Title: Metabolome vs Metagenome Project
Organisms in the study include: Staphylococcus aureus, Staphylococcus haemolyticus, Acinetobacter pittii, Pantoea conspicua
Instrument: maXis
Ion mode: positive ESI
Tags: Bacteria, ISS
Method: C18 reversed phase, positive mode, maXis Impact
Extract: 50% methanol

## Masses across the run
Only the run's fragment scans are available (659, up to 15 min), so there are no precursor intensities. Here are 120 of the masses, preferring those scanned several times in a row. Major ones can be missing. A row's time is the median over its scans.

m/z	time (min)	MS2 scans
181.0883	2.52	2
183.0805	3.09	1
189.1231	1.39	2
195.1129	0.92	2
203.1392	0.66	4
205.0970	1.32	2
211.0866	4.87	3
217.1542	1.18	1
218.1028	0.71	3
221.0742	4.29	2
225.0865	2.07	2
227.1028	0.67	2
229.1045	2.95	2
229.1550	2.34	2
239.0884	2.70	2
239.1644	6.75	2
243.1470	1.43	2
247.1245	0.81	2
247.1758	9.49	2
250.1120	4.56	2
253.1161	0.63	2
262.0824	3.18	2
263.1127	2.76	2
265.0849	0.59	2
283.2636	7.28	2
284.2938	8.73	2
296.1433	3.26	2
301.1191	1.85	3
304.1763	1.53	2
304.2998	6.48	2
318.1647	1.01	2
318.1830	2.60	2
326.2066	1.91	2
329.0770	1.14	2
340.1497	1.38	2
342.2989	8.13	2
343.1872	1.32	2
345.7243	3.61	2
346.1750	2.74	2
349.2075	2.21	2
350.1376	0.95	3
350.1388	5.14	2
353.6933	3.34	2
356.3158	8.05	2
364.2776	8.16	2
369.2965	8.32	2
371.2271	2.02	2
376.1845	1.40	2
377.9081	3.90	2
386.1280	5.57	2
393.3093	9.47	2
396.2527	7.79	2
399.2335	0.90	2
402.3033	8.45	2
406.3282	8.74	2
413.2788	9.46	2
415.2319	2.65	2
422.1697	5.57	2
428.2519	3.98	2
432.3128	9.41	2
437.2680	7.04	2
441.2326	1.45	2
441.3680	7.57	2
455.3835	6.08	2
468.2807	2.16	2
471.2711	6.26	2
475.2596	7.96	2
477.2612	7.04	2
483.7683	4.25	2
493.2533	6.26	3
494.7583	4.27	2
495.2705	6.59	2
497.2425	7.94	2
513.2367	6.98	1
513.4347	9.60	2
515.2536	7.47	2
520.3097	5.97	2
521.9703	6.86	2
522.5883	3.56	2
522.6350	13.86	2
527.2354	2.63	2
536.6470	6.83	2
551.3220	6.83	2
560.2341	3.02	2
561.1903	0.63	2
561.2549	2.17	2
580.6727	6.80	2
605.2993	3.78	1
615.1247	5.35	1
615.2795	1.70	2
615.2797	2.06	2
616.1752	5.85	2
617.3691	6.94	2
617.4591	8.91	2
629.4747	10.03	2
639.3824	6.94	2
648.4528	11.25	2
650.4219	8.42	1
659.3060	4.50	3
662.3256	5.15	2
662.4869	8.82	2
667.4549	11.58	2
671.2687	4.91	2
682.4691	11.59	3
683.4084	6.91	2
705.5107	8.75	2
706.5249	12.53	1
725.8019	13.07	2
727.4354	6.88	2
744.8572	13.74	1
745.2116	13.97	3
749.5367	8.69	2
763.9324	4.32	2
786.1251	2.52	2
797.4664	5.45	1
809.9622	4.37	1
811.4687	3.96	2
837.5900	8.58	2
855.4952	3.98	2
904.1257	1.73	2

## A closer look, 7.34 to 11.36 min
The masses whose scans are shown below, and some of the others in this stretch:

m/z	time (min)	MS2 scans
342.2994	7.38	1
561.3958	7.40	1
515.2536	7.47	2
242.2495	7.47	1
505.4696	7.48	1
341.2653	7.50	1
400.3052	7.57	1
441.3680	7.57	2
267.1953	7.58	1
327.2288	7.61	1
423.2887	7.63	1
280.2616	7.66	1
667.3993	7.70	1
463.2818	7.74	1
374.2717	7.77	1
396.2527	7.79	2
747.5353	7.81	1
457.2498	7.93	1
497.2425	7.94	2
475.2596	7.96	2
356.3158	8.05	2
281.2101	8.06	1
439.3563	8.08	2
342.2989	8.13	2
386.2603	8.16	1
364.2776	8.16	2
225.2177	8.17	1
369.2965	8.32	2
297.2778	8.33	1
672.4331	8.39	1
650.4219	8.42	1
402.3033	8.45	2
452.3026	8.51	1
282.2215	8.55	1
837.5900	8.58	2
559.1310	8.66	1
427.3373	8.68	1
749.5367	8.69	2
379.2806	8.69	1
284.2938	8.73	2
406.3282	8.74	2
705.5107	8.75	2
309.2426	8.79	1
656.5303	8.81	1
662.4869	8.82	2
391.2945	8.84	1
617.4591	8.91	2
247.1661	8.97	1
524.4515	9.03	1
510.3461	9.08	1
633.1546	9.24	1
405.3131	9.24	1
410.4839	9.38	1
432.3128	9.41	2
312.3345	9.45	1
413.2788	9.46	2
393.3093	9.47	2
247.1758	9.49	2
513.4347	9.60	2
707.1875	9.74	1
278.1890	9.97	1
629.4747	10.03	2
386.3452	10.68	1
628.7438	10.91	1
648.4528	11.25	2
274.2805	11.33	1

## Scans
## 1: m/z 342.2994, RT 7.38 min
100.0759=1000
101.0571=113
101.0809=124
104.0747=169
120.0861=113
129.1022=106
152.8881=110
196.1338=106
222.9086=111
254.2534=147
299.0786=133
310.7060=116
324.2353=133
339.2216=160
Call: The ion is C20H40NO3+. Much of the strong signal is not assigned to this ion.

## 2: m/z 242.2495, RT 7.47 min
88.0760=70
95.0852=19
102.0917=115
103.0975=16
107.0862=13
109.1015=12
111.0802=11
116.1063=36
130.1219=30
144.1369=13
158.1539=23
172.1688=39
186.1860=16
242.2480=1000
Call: C15H32NO+; most likely C15H31NO as [M+H]+. No structure assigned.
Peak formulas, by exact mass: 242.2480: precursor; 186.1860: C11H24NO+ loss of C4H8; 172.1688: C10H22NO+ loss of C5H10; 158.1539: C9H20NO+ loss of C6H12; 130.1219: C7H16NO+ loss of C8H16; 116.1063: C6H14NO+ loss of C9H18; 111.0802: C7H11O+; 109.1015: C8H13+; 107.0862: C8H11+; 102.0917: C5H12NO+ loss of C10H20; 95.0852: C7H11+; 88.0760: C4H10NO+ loss of C11H22

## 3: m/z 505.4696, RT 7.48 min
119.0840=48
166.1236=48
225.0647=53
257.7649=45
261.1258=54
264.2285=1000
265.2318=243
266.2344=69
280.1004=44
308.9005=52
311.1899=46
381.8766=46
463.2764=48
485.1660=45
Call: C30H62N2NaO2+; most likely C15H31NO as [2M+Na]+. No structure assigned. This ion alone may not settle the call.
Peak formulas, by exact mass: 264.2285: C15H31NNaO+

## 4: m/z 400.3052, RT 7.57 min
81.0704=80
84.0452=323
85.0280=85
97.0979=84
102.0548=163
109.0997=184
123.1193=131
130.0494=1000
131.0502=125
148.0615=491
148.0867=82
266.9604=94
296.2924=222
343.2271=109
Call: C22H42NO5+; most likely C22H41NO5 as [M+H]+. No structure assigned. Likely class: Carboxylic acids and derivatives.
Peak formulas, by exact mass: 130.0494: C5H8NO3+; 102.0548: C4H8NO2+; 85.0280: C4H5O2+; 84.0452: C4H6NO+; 81.0704: C6H9+

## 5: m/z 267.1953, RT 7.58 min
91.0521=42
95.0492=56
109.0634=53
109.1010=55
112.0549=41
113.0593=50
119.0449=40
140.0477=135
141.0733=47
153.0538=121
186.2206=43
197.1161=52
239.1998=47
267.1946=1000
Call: Best ion formula, uncertain: C16H27O3+.

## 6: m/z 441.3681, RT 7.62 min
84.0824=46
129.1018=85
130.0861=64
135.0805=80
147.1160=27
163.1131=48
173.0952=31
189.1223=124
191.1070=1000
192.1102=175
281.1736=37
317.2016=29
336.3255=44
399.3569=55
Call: Best ion formula, uncertain: C25H49N2O4+. A better scan would help confirm this.
Peak formulas, by exact mass: 399.3569: C23H47N2O3+ loss of C2H2O; 336.3255: C22H42NO+ loss of C3H7NO3; 191.1070: C12H15O2+; 189.1223: C8H17N2O3+; 135.0805: C9H11O+; 130.0861: C6H12NO2+; 129.1018: C6H13N2O+
Chance of each structure for C25H48N2O4 [M+H]+: 0.10 6-(dodecanoylamino)-2-(heptanoylamino)hexanoic acid, CCCCCCCCCCCC(=O)NCCCCC(NC(=O)CCCCCC)C(=O)O; 0.90 not listed

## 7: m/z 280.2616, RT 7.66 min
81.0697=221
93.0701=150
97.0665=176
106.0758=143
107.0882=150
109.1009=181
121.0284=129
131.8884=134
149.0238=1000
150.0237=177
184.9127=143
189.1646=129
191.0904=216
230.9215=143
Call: Small ions: 109.1009 C8H13+, 81.0697 C6H9+.

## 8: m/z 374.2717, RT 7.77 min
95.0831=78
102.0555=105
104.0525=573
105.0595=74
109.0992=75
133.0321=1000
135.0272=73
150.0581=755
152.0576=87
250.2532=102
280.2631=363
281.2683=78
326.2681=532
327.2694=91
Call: The ion is C20H40NO3S+. Likely class: Carboxylic acids and derivatives.
Peak formulas, by exact mass: 326.2681: C19H36NO3+ loss of CH4S; 280.2631: C18H34NO+ loss of C2H6O2S; 250.2532: C17H32N+ loss of C3H8O3S; 150.0581: C5H12NO2S+; 133.0321: C5H9O2S+; 104.0525: C4H10NS+; 102.0555: C4H8NO2+

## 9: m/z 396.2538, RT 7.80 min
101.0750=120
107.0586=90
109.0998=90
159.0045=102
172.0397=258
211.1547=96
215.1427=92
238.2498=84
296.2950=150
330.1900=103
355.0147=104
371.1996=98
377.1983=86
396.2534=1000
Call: The ion is C20H39NNaO3S+. This ion alone may not settle the call.

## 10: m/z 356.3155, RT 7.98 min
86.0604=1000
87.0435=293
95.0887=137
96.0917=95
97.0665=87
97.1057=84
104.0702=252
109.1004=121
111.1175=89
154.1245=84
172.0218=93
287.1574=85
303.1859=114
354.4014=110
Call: The ion is C21H42NO3+. Likely class: Fatty Acyls.
Peak formulas, by exact mass: 111.1175: C8H15+; 109.1004: C8H13+; 104.0702: C4H10NO2+; 87.0435: C4H7O2+; 86.0604: C4H8NO+
Chance of each structure for C21H41NO3 [M+H]+: 0.09 GABA-C17:0, CCCCCCCCCCCCCCCCC(=O)NCCCC(=O)O (in silico); 0.91 not listed

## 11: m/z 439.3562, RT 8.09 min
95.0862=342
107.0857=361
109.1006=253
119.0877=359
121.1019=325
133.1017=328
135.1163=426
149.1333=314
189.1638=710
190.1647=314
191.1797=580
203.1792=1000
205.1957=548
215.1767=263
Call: The ion is C30H47O2+. Likely class: Prenol lipids.
Peak formulas, by exact mass: 205.1957: C15H25+; 203.1792: C15H23+; 191.1797: C14H23+; 189.1638: C14H21+; 149.1333: C11H17+; 135.1163: C10H15+; 133.1017: C10H13+; 121.1019: C9H13+; 109.1006: C8H13+; 107.0857: C8H11+; 95.0862: C7H11+

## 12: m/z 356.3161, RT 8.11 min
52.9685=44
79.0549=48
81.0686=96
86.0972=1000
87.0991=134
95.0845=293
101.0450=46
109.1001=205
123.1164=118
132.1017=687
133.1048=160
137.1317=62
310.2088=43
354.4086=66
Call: [M+H]+ of C21H41NO3; a weak lead is N-Palmitoyl valine, CCCCCCCCCCCCCCCC(=O)NC(C(=O)O)C(C)C or something close to it. A better scan would help confirm this.
Peak formulas, by exact mass: 137.1317: C10H17+; 132.1017: C6H14NO2+; 123.1164: C9H15+; 95.0845: C7H11+; 86.0972: C5H12N+; 79.0549: C6H7+
Chance of each structure for C21H41NO3 [M+H]+: 0.18 N-Palmitoyl valine, CCCCCCCCCCCCCCCC(=O)NC(C(=O)O)C(C)C; 0.82 not listed

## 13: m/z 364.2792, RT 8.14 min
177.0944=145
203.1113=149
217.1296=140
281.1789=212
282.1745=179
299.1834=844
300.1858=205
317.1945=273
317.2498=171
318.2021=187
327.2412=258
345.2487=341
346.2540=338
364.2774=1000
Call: Unknown.

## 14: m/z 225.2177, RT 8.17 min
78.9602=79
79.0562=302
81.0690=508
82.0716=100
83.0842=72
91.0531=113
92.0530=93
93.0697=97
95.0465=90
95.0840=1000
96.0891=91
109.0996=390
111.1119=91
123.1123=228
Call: Not annotated.

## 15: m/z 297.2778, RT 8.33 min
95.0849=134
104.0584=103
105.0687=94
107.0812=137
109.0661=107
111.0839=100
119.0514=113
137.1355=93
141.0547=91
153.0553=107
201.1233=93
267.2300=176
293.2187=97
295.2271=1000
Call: Small ions: 95.0849 C7H11+.

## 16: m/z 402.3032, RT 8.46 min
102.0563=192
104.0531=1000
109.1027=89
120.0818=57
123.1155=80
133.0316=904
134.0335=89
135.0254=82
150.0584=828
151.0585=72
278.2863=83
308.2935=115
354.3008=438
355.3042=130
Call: C22H44NO3S+; most likely C22H43NO3S as [M+H]+. No structure assigned. Likely class: Carboxylic acids and derivatives.
Peak formulas, by exact mass: 354.3008: C21H40NO3+ loss of CH4S; 308.2935: C20H38NO+ loss of C2H6O2S; 150.0584: C5H12NO2S+; 135.0254: C8H7S+; 133.0316: C5H9O2S+; 104.0531: C4H10NS+

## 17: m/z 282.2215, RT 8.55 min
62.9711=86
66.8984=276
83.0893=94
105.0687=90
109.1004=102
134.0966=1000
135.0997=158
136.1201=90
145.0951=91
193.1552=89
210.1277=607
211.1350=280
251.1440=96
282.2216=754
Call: C20H28N+; most likely C20H27N as [M+H]+. No structure assigned.
Peak formulas, by exact mass: 282.2216: precursor; 211.1350: C15H17N+•; 210.1277: C15H16N+ loss of C5H12; 134.0966: C9H12N+ loss of C11H16; 109.1004: C8H13+ loss of C12H15N
Chance of each structure for C20H27N [M+H]+: 0.39 N-phenyl-4-(2,4,4-trimethylpentan-2-yl)aniline, CC(C)(C)CC(C)(C)c1ccc(Nc2ccccc2)cc1; 0.19 DBDPA, CC(C)(C)c1ccc(Nc2ccc(C(C)(C)C)cc2)cc1; 0.03 N-butan-2-yl-2,4,6-trimethyl-N-(4-methylphenyl)aniline, CCC(C)N(c1ccc(C)cc1)c1c(C)cc(C)cc1C; 0.39 not listed

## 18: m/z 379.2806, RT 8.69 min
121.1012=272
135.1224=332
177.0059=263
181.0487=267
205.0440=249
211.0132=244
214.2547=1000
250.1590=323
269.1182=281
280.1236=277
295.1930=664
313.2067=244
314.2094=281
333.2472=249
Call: Small ions: 121.1012 C9H13+.

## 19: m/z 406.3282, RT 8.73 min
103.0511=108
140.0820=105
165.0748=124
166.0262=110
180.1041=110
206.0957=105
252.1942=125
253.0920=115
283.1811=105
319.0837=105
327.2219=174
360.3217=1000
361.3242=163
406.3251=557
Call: Losses from the precursor: CH2O2 to 360.3217. Formula candidates: C20H44N3O5+ 0.23.

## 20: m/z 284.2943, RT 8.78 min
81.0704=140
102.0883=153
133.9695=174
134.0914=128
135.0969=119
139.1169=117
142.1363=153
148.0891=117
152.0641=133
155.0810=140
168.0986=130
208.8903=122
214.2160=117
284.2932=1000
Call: Best ion formula, uncertain: C18H38NO+. Much of the strong signal is not assigned to this ion.

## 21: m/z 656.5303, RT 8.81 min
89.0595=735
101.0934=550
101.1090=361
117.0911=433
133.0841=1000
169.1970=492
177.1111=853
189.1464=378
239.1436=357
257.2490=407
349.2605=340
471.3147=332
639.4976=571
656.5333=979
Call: The ion is C34H74NO10+.

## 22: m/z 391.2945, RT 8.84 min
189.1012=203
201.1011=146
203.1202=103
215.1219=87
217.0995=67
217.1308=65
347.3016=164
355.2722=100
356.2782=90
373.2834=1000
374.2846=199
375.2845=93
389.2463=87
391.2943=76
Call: Best ion formula, uncertain: C23H39N2O3+.
Peak formulas, by exact mass: 391.2943: precursor; 373.2834: C23H37N2O2+ loss of H2O; 355.2722: C23H35N2O+ loss of 2 H2O; 201.1011: C12H13N2O+; 189.1012: C11H13N2O+

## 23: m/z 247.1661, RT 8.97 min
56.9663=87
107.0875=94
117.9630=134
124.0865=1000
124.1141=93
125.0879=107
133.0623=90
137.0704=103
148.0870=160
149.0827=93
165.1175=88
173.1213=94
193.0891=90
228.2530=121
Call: The ion is C12H19N6+.
Peak formulas, by exact mass: 149.0827: C7H9N4+ loss of C5H10N2; 148.0870: C8H10N3+ loss of C4H9N3; 137.0704: C5H7N5+•; 124.0865: C6H10N3+ loss of C6H9N3

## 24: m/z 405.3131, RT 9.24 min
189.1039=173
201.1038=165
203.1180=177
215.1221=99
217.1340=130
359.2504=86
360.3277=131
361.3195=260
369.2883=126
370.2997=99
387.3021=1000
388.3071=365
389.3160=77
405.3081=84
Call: Losses from the precursor: H2O to 387.3021. Formula candidates: C24H41N2O3+ 0.40.

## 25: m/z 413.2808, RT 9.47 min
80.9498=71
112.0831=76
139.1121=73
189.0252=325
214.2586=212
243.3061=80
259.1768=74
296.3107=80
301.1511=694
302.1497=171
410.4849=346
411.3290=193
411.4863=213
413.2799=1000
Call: Small ions: 139.1121 C9H15O+.

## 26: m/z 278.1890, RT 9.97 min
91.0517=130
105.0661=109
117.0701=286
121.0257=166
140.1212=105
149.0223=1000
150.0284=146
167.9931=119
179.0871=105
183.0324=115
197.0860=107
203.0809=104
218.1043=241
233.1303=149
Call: Losses from the precursor: C2H7N to 233.1303. Small ions: 117.0701 C9H9+.

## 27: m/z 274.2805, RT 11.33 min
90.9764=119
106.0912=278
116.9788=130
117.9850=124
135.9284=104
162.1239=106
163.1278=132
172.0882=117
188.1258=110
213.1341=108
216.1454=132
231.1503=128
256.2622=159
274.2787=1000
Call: Unassigned.

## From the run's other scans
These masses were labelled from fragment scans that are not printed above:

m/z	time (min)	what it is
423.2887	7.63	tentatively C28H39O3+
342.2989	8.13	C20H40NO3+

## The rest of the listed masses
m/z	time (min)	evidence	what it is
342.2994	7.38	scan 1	probably C20H40NO3+ (the spectrum may be mixed)
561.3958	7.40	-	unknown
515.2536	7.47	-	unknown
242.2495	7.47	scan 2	probably C15H31NO [M+H]+
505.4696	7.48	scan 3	probably C15H31NO [2M+Na]+
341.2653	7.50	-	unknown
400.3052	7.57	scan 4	probably C22H41NO5 [M+H]+
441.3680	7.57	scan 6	tentatively C25H49N2O4+
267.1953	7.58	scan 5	tentatively C16H27O3+
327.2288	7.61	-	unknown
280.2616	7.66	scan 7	unknown
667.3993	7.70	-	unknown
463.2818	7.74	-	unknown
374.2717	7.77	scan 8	C20H40NO3S+
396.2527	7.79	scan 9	probably C20H39NNaO3S+
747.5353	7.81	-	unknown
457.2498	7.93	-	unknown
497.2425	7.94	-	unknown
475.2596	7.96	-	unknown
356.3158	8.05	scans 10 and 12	tentatively N-Palmitoyl valine or an isomer, C21H41NO3 [M+H]+
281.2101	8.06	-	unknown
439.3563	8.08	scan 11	C30H47O2+
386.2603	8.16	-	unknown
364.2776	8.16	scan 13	unknown
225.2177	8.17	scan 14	unknown
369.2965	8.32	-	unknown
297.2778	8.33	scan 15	unknown
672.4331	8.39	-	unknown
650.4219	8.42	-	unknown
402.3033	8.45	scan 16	probably C22H43NO3S [M+H]+
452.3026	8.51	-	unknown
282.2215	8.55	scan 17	probably C20H27N [M+H]+
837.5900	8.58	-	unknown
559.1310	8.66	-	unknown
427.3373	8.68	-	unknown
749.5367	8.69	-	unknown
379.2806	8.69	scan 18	unknown
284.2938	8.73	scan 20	tentatively C18H38NO+ (the spectrum may be mixed)
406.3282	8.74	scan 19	unknown
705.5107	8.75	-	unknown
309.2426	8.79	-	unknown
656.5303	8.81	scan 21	probably C34H74NO10+
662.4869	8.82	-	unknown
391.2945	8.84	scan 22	tentatively C23H39N2O3+
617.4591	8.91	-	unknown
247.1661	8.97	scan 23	C12H19N6+
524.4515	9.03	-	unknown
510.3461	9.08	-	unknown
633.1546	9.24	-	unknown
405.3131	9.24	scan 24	unknown
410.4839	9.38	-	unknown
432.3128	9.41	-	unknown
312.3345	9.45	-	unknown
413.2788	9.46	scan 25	unknown
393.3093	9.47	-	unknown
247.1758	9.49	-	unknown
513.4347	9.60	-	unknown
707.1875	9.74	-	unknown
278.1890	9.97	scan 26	unknown
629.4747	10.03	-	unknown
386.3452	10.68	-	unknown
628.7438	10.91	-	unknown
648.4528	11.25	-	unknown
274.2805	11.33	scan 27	unknown